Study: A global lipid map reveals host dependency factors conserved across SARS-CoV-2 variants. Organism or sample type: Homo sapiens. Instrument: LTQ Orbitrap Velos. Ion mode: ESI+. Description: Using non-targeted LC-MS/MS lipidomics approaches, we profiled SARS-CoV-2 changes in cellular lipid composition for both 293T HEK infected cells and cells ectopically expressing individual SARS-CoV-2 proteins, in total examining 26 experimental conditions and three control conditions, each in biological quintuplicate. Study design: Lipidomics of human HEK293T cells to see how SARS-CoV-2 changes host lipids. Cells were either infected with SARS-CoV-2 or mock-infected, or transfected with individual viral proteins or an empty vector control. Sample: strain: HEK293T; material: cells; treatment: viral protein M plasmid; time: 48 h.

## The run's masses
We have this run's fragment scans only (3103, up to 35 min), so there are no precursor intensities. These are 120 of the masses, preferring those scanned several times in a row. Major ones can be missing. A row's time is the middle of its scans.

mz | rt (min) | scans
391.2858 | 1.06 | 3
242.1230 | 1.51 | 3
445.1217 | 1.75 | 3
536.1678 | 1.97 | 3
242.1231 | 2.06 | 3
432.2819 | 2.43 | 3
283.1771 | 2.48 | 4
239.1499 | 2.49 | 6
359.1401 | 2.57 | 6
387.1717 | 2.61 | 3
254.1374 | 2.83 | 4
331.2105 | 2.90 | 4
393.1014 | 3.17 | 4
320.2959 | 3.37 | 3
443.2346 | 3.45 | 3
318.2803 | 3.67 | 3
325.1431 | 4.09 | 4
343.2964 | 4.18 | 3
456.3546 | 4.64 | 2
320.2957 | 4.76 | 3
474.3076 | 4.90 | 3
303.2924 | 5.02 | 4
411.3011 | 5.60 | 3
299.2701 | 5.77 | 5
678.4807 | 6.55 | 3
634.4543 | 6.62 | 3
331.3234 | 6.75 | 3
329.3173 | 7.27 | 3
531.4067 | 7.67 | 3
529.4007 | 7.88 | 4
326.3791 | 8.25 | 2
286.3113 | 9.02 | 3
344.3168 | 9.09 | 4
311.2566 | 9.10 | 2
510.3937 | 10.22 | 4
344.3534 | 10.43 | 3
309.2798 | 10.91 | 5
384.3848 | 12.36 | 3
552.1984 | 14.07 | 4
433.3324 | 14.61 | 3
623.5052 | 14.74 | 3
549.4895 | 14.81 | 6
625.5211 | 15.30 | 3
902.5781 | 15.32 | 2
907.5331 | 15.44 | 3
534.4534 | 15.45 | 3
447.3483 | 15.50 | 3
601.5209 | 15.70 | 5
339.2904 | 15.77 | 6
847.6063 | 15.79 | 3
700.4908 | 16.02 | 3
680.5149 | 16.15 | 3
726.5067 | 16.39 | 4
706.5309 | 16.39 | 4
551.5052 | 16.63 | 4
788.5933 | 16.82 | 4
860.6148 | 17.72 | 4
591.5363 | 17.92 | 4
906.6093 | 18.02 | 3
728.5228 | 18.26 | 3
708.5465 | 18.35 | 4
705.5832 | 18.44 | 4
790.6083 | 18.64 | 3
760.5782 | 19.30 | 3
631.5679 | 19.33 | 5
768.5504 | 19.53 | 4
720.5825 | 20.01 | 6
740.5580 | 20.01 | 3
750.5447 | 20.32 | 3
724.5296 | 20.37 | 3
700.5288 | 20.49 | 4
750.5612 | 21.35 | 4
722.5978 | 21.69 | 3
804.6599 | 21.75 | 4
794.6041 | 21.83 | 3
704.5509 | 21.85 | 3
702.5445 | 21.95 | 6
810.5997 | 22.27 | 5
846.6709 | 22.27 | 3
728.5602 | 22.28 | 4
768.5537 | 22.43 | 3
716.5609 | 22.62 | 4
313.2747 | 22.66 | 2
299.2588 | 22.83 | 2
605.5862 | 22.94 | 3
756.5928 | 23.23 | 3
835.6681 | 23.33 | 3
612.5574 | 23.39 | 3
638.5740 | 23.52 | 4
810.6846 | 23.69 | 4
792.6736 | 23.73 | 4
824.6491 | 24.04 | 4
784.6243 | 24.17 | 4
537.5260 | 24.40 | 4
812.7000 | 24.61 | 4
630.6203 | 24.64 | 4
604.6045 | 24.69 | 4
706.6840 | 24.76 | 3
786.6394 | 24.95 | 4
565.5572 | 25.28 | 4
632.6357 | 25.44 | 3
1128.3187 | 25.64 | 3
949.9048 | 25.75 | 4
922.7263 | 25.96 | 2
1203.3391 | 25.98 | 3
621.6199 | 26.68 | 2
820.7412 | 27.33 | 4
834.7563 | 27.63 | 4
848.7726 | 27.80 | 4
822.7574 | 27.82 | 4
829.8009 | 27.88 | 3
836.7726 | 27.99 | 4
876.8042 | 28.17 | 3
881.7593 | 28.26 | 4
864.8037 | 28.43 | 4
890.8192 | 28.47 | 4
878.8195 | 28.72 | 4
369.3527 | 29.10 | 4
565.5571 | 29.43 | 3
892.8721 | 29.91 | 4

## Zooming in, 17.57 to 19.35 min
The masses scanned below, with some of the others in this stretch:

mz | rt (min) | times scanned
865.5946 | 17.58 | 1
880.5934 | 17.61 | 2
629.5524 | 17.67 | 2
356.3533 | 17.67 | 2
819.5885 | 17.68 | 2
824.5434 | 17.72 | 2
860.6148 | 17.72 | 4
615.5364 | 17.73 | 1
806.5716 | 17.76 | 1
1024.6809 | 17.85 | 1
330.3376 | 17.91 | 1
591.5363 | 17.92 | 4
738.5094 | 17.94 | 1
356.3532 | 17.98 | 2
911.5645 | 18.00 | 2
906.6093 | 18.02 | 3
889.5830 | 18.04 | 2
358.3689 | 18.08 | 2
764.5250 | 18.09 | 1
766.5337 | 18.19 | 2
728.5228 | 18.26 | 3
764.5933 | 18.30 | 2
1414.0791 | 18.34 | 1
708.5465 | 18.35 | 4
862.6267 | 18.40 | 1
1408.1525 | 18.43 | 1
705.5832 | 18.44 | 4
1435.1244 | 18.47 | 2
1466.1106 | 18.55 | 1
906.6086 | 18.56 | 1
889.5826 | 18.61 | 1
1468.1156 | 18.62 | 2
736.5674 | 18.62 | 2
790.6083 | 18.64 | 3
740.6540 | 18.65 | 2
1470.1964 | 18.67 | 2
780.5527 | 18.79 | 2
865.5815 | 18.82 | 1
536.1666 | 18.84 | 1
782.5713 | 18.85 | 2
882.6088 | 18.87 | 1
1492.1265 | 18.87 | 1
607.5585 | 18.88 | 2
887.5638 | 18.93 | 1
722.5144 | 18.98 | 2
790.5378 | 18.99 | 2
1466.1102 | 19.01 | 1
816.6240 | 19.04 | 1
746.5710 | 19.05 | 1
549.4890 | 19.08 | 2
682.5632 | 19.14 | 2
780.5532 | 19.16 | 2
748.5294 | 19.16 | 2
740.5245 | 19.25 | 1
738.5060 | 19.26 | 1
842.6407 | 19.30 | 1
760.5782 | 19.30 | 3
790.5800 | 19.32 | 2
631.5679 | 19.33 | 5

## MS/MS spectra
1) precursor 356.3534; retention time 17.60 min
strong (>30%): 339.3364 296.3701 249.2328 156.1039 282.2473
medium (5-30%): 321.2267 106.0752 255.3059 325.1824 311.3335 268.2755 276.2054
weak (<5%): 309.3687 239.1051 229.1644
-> Composition C22H46NO2+; not identified further. Much of the strong signal is not assigned to this ion.

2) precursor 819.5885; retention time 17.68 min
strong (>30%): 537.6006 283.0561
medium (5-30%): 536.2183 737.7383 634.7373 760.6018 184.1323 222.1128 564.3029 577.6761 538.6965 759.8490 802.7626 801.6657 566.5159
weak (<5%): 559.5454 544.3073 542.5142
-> Composition C43H84N2O10P+; not identified further. Another ion of the same compound would help confirm this.

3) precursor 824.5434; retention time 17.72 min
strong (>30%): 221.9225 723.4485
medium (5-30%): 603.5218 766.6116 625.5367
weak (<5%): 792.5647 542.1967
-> Composition C43H80NNaO10P+; not identified further. This scan alone may not settle the call. Much of the strong signal is not assigned to this ion.

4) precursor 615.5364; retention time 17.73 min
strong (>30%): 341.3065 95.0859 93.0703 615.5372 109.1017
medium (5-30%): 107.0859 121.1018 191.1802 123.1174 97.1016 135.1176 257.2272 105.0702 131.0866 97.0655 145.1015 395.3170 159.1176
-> Tentative composition C40H71O4+. (p = 0.87).
Assigned peaks: 93.0703: C7H9+ | 95.0859: C7H11+ | 97.0655: C6H9O+ | 97.1016: C7H13+ | 105.0702: C8H9+ | 107.0859: C8H11+ | 109.1017: C8H13+ | 121.1018: C9H13+ | 123.1174: C9H15+ | 131.0866: C10H11+ | 135.1176: C10H15+ | 145.1015: C11H13+ | 159.1176: C12H15+ | 191.1802: C14H23+ | 257.2272: C19H29+ | 341.3065: C21H41O3+ | 395.3170: C24H43O4+ | 615.5372: C40H71O4+ precursor

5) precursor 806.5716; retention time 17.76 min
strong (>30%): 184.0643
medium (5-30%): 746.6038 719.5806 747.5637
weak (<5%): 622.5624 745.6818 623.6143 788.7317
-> Tentative composition C46H81NO8P+. This scan alone may not settle the call.

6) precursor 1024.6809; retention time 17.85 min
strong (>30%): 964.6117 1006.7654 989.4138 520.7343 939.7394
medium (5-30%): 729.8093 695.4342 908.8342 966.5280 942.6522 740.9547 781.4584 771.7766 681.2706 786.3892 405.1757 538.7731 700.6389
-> Tentative composition C52H98NO18+. This scan alone may not settle the call.

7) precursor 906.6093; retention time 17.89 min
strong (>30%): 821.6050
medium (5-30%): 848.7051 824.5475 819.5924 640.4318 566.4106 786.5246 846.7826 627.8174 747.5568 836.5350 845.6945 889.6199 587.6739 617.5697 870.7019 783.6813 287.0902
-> Tentative composition C47H89NO13P+. (p = 0.58).
Assigned peaks: 287.0902: C9H20O8P+ | 566.4106: C33H59O5P+• | 747.5568: C41H80O9P+ | 821.6050: C47H83NO10+• | 824.5475: C45H79NO10P+

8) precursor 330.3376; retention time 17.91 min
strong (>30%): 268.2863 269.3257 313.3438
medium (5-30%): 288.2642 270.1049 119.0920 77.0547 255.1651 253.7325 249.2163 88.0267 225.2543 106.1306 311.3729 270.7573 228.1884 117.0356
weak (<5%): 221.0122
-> Tentative composition C20H44NO2+. Much of the strong signal is not assigned to this ion.

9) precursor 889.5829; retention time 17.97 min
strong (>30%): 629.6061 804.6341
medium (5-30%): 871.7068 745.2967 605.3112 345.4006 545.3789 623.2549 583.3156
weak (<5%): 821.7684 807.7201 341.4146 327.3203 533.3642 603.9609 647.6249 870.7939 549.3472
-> Tentative composition C47H86O13P+. This scan alone may not settle the call.

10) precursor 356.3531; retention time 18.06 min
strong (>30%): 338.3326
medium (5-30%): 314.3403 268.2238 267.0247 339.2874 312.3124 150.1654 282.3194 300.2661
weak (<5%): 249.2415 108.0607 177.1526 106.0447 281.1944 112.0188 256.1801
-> Tentative composition C22H46NO2+. Much of the strong signal is not assigned to this ion.

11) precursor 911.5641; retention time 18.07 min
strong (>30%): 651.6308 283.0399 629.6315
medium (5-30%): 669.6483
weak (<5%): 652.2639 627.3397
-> C47H85NaO13P+; most likely C47H85O13P as [M+Na]+. No structure assigned. This scan alone may not settle the call. (p = 0.76).
Assigned peaks: 651.6308: C42H83O4+

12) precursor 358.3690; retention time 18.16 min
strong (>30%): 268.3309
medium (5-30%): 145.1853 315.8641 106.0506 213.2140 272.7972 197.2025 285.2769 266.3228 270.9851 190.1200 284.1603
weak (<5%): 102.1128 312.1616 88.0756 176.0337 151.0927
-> Tentative composition C22H48NO2+.

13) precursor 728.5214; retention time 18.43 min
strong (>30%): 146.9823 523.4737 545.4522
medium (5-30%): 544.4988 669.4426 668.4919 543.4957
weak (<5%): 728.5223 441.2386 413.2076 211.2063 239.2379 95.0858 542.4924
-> C38H76NNaO8P+; most likely C38H76NO8P as [M+Na]+. No structure assigned. (p = 0.89). Likely class: Glycerophospholipids.
Assigned peaks: 146.9823: C2H5NaO4P+ | 523.4737: C33H63O4+ | 728.5223: C38H76NNaO8P+ precursor

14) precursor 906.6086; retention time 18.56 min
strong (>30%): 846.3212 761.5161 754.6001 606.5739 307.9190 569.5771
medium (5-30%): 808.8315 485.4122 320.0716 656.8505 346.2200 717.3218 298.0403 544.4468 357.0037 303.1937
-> Tentative composition C47H89NO13P+. Another ion of the same compound would help confirm this.

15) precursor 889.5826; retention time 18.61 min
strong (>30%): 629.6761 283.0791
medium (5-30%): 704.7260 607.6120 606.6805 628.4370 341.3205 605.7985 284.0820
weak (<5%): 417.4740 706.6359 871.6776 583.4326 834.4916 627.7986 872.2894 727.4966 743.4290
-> Tentative composition C47H86O13P+. This scan alone may not settle the call. Much of the strong signal is not assigned to this ion.

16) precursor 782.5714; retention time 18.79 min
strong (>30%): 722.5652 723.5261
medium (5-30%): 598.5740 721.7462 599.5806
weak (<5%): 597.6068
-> Tentative composition C44H81NO8P+. (p = 0.54).
Assigned peaks: 722.5652: C43H79O6P+•

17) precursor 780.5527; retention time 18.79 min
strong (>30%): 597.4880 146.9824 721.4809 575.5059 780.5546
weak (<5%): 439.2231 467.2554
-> C42H80NNaO8P+; most likely C42H80NO8P as [M+Na]+. No structure assigned. (p = 0.83). Likely class: Glycerophospholipids.
Assigned peaks: 146.9824: C2H5NaO4P+ | 575.5059: C37H67O4+ | 721.4809: C39H71NaO8P+ (loss of C3H9N) | 780.5546: C42H80NNaO8P+ precursor

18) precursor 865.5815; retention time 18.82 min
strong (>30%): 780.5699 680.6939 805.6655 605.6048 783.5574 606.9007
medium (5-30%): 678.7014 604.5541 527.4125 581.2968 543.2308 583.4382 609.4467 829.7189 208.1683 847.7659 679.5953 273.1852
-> Tentative composition C45H86O13P+. Another ion of the same compound would help confirm this.

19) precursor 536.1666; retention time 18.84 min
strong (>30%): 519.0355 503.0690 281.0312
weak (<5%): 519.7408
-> Reads as siloxane background ion. This scan alone may not settle the call. (p = 0.93)

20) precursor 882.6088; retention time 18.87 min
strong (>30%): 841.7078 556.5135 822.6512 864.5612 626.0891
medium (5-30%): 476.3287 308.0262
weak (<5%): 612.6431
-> Tentative composition C45H89NO13P+. Another ion of the same compound would help confirm this. Much of the strong signal is not assigned to this ion.

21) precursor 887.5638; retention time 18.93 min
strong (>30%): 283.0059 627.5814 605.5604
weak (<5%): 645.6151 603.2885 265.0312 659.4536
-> Tentative composition C45H85NaO13P+. This scan alone may not settle the call.

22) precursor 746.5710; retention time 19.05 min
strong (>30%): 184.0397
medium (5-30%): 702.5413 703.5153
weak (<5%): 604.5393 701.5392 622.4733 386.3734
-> Tentative composition C41H81NO8P+. (p = 0.63).
Assigned peaks: 184.0397: C11H6NO2+
Structure candidates for C41H77O8P [M+NH4]+, most likely first: CCCCCCCCC=CCCCCCCCC(=O)OCC(COP(=O)(O)OCC)OC(=O)CCCCCCCC=CCCCCCCCC: 0.13 | none of these: 0.87

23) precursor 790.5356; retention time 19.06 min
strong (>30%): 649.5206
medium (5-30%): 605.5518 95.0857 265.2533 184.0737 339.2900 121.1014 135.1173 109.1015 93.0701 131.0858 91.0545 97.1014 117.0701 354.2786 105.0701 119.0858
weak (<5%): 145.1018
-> Fragments with one fitting formula: 135.1173 C10H15+, 131.0858 C10H11+, 121.1014 C9H13+, 119.0858 C9H11+, 117.0701 C9H9+, 109.1015 C8H13+, 105.0701 C8H9+, 97.1014 C7H13+, 95.0857 C7H11+, 93.0701 C7H9+, 91.0545 C7H7+. Formula: undetermined. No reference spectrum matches.

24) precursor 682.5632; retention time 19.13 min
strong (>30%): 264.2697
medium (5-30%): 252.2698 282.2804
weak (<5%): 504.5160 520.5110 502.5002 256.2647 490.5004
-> Likely the lipid HexCer 34:1;O2 (C40H77NO8, [M+H-H2O]+). (p = 0.81).
Assigned peaks: 252.2698: C17H34N+ | 264.2697: C18H34N+ | 282.2804: C18H36NO+ | 504.5160: C34H66NO+

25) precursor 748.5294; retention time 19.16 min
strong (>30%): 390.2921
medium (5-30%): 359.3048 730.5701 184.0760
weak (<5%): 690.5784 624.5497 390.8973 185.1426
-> Composition C43H75NO7P+; not identified further. This scan alone may not settle the call. (p = 0.95).
Assigned peaks: 184.0760: C12H10NO+ | 390.2921: C28H38O+•

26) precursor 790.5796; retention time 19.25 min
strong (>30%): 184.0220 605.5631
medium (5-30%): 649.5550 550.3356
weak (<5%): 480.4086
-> Tentative composition C46H81NO7P+. This scan alone may not settle the call. Much of the strong signal is not assigned to this ion.

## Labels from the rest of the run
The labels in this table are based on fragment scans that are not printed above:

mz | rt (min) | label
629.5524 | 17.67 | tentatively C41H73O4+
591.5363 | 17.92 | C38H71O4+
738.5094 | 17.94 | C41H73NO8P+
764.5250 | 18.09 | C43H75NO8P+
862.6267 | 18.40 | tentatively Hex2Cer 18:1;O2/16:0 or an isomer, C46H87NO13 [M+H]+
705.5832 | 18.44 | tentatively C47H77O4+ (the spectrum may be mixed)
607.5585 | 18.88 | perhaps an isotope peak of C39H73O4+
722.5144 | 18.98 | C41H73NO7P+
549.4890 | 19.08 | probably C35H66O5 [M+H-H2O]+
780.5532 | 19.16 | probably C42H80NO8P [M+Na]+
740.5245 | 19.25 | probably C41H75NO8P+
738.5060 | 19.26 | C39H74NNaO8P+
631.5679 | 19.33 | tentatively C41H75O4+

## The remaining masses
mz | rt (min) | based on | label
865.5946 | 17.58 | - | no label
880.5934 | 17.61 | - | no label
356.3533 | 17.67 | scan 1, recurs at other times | probably C22H46NO2+ (the spectrum may be mixed) (perhaps background, or a peak's tail)
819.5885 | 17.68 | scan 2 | probably C43H84N2O10P+
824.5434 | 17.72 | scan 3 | probably C43H80NNaO10P+ (the spectrum may be mixed)
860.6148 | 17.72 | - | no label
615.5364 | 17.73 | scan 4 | tentatively C40H71O4+
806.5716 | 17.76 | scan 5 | tentatively C46H81NO8P+
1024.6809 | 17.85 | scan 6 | tentatively C52H98NO18+
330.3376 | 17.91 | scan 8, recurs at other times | tentatively C20H44NO2+ (the spectrum may be mixed) (perhaps background, or a peak's tail)
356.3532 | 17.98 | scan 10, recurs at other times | tentatively C22H46NO2+ (the spectrum may be mixed) (perhaps background, or a peak's tail)
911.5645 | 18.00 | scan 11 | probably C47H85O13P [M+Na]+
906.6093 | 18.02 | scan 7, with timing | probably [M+NH4]+ of the molecule that gives 911.5645 (C47H85O13P)
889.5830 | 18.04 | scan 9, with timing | probably [M+H]+ of the molecule that gives 911.5645 (C47H85O13P)
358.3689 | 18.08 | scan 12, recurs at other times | tentatively C22H48NO2+ (perhaps background, or a peak's tail)
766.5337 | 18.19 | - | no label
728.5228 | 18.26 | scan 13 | probably C38H76NO8P [M+Na]+
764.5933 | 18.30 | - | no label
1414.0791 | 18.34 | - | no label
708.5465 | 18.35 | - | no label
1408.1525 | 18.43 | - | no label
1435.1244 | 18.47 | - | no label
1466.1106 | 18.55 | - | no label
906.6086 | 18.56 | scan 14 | tentatively C47H89NO13P+
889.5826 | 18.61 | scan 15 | tentatively C47H86O13P+ (the spectrum may be mixed)
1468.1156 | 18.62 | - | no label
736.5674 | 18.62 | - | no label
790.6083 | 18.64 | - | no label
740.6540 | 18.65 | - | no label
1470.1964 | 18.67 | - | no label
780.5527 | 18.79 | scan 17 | probably C42H80NO8P [M+Na]+
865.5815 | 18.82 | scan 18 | tentatively C45H86O13P+
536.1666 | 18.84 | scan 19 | probably a siloxane background ion
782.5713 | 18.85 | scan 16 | tentatively C44H81NO8P+
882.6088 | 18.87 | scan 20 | tentatively C45H89NO13P+ (the spectrum may be mixed)
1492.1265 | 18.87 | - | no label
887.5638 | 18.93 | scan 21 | tentatively C45H85NaO13P+
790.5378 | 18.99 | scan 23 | no label
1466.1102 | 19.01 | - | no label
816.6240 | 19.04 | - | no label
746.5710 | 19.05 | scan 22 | tentatively C41H81NO8P+
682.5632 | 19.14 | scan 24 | likely HexCer 34:1;O2, C40H77NO8 [M+H-H2O]+
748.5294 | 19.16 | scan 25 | probably C43H75NO7P+
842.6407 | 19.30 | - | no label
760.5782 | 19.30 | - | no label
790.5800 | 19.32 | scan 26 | tentatively C46H81NO7P+ (the spectrum may be mixed)

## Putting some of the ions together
- At 18.00 min, 3 masses probably come from one molecule, C47H85O13P: 911.5645 [M+Na]+, 889.5830 [M+H]+ and 906.6093 [M+NH4]+.